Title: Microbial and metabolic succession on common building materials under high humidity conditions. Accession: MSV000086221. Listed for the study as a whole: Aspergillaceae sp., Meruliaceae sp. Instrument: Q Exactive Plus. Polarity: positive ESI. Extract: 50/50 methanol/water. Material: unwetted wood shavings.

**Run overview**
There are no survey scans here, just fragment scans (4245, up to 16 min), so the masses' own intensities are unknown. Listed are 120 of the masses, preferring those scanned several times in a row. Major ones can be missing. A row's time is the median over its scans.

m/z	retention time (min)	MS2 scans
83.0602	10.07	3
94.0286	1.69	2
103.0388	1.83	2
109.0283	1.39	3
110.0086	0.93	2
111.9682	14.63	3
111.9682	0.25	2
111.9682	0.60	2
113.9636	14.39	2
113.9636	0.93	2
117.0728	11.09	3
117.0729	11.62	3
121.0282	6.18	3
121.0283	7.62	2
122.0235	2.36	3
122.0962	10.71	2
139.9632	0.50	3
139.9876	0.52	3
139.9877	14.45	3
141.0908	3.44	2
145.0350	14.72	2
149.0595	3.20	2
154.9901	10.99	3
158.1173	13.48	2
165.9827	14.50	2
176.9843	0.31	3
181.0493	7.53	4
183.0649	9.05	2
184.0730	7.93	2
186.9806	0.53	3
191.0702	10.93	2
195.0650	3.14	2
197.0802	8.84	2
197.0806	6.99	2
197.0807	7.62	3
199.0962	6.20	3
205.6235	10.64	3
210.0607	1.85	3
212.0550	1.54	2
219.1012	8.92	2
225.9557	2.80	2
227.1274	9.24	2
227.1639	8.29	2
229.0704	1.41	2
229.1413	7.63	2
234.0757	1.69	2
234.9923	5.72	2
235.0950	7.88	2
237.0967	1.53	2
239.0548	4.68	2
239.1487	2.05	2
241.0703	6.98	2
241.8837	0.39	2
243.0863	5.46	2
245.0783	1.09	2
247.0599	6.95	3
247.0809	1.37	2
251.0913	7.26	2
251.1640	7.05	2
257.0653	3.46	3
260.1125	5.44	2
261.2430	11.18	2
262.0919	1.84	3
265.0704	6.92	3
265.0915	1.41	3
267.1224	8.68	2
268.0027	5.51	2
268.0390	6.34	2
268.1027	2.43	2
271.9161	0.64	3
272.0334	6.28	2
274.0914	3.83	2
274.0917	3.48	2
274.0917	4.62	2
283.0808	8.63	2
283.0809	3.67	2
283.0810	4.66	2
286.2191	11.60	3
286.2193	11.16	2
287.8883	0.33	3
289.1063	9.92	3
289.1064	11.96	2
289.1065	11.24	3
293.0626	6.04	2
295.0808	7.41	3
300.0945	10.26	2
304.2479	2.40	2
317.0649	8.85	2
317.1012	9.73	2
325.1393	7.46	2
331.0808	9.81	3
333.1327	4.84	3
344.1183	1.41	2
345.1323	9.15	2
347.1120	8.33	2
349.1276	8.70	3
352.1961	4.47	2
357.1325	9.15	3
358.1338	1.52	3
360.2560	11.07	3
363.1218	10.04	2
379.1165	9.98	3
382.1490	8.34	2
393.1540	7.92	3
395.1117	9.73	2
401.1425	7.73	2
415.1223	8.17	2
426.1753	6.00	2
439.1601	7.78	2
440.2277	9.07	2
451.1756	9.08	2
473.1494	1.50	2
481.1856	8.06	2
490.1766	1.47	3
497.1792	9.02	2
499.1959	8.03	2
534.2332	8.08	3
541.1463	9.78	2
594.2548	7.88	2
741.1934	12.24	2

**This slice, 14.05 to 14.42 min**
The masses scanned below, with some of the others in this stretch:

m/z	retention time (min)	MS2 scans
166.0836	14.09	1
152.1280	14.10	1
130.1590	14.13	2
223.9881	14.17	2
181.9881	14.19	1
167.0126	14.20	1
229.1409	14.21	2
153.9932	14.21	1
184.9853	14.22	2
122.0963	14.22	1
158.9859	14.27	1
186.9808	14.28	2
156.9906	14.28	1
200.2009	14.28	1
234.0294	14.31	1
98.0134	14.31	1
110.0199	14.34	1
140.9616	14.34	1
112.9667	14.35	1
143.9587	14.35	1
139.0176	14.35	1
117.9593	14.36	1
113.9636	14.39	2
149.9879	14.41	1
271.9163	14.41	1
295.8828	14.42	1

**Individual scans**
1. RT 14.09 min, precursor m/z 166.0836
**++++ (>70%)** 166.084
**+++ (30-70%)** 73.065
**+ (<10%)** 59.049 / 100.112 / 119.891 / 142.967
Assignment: C7H13NNaO2+; most likely C7H13NO2 as [M+Na]+. No structure assigned. Another ion of the same compound would help confirm this.
Annotated peaks:
- 166.084 C7H13NNaO2+ (precursor)
- 73.065 C4H9O+ (loss of C3H4NNaO)
- 59.049 C3H7O+ (loss of C4H6NNaO)

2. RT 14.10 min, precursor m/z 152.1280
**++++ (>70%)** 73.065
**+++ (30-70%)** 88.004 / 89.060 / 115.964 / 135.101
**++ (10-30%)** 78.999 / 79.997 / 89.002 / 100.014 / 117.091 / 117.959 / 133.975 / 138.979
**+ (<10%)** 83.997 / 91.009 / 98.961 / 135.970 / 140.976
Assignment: [M+NH4]+ of C6H14O3; best candidate, uncertain: 2-(2-Ethoxyethoxy)ethanol, CCOCCOCCO. Class: Organooxygen compounds.
Possible structures for C6H14O3 [M+NH4]+ (probability):
- 2-(2-Ethoxyethoxy)ethanol, CCOCCOCCO 67%
- something else 33%
Annotated peaks:
- 135.101 C6H15O3+ (loss of NH3)
- 117.091 C6H13O2+ (loss of H2O + NH3)
- 89.060 C4H9O2+
- 73.065 C4H9O+

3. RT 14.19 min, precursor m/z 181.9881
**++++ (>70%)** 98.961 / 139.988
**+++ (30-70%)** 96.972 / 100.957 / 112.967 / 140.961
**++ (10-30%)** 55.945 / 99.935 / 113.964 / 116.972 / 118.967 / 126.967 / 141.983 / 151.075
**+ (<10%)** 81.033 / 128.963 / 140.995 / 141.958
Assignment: Likely inorganic or metal-containing ion.

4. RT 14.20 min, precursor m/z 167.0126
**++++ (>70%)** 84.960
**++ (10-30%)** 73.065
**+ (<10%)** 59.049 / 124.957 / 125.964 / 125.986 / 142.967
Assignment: Likely inorganic or metal-containing ion.

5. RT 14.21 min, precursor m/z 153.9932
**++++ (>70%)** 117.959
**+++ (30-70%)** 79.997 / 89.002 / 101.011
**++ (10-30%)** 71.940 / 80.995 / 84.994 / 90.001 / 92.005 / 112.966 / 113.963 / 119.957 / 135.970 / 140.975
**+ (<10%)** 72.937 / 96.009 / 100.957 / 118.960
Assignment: Likely inorganic or metal-containing ion. This scan alone may not settle the call.

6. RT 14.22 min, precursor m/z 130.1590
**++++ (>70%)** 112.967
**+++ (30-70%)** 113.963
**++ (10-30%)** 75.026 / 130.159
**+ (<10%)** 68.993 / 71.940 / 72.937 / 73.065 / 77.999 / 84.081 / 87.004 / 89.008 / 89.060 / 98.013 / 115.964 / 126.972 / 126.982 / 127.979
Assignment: The ion is C8H20N+. This scan alone may not settle the call. Some main peaks are unassigned, so the spectrum may be mixed.

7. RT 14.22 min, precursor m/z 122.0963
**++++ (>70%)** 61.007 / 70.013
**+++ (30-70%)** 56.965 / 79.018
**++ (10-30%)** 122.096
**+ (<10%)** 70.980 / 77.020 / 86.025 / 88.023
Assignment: Ion formula probably C8H12N+. This scan alone may not settle the call. Some main peaks are unassigned, so the spectrum may be mixed.

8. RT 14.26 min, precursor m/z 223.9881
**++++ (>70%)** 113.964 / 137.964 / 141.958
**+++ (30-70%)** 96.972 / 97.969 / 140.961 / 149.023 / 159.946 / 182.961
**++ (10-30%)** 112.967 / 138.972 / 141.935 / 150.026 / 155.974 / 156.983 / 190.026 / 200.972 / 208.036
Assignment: Likely inorganic or metal-containing ion.

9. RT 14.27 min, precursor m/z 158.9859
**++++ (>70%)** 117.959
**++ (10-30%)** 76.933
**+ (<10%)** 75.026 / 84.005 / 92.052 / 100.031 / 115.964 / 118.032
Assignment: Likely inorganic or metal-containing ion.

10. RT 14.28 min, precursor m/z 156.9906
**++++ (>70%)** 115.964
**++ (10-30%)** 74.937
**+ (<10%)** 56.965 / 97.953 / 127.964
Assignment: Likely inorganic or metal-containing ion.

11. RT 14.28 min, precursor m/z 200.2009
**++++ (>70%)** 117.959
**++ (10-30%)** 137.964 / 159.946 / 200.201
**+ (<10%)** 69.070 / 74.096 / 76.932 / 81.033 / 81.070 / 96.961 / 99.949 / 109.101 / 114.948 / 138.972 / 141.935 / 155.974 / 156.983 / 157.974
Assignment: Likely inorganic or metal-containing ion.

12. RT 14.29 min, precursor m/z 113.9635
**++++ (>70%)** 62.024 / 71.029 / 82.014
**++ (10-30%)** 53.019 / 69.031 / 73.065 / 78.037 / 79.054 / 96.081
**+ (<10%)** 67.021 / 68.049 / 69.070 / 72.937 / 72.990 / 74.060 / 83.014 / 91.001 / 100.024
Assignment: No annotation.

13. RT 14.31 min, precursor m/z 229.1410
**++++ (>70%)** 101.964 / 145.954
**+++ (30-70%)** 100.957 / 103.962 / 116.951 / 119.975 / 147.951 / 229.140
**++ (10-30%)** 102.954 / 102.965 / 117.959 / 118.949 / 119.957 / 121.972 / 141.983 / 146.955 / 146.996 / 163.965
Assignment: Likely inorganic or metal-containing ion.

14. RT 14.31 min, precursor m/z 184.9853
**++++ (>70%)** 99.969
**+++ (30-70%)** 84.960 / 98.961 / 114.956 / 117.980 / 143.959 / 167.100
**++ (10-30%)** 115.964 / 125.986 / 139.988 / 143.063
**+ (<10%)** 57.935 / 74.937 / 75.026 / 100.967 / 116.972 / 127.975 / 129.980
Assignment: Likely inorganic or metal-containing ion.

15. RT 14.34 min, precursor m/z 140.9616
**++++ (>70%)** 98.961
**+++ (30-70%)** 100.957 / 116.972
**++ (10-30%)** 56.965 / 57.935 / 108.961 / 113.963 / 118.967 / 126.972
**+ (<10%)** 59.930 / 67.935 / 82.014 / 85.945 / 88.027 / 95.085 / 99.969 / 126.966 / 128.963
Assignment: Likely inorganic or metal-containing ion.

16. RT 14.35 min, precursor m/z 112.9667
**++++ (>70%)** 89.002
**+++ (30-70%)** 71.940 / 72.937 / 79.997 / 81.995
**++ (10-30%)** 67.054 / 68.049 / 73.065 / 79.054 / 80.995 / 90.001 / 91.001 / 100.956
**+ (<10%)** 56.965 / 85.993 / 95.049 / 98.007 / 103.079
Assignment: No confident match or formula.

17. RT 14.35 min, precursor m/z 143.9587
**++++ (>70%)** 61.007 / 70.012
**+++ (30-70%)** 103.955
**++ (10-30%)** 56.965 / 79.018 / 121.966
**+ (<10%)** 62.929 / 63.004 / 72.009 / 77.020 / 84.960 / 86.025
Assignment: Likely inorganic or metal-containing ion. This scan alone may not settle the call.

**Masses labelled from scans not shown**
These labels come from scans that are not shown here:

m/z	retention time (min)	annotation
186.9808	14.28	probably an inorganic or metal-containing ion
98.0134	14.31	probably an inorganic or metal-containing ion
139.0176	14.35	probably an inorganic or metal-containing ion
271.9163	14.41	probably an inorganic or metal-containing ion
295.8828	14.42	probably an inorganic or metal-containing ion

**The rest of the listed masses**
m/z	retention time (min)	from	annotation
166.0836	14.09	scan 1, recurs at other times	probably C7H13NO2 [M+Na]+ (perhaps background, or a peak's tail)
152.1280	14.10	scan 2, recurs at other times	tentatively 2-(2-Ethoxyethoxy)ethanol, C6H14O3 [M+NH4]+, usually a lab contaminant (perhaps background, or a peak's tail)
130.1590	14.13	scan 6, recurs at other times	probably C8H20N+ (the spectrum may be mixed) (perhaps background, or a peak's tail)
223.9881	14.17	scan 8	probably an inorganic or metal-containing ion
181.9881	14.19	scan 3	probably an inorganic or metal-containing ion
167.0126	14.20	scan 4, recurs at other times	probably an inorganic or metal-containing ion (perhaps background, or a peak's tail)
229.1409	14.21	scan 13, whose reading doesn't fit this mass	unknown
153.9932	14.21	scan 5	probably an inorganic or metal-containing ion
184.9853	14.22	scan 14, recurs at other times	probably an inorganic or metal-containing ion (perhaps background, or a peak's tail)
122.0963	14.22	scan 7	tentatively C8H12N+ (the spectrum may be mixed)
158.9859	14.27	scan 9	probably an inorganic or metal-containing ion
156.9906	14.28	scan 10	probably an inorganic or metal-containing ion
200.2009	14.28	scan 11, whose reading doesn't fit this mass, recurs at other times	unknown (perhaps background, or a peak's tail)
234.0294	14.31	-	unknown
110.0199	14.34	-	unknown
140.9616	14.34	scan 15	probably an inorganic or metal-containing ion
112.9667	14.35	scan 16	unknown
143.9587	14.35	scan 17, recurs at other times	probably an inorganic or metal-containing ion (perhaps background, or a peak's tail)
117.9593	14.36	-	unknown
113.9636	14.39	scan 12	unknown
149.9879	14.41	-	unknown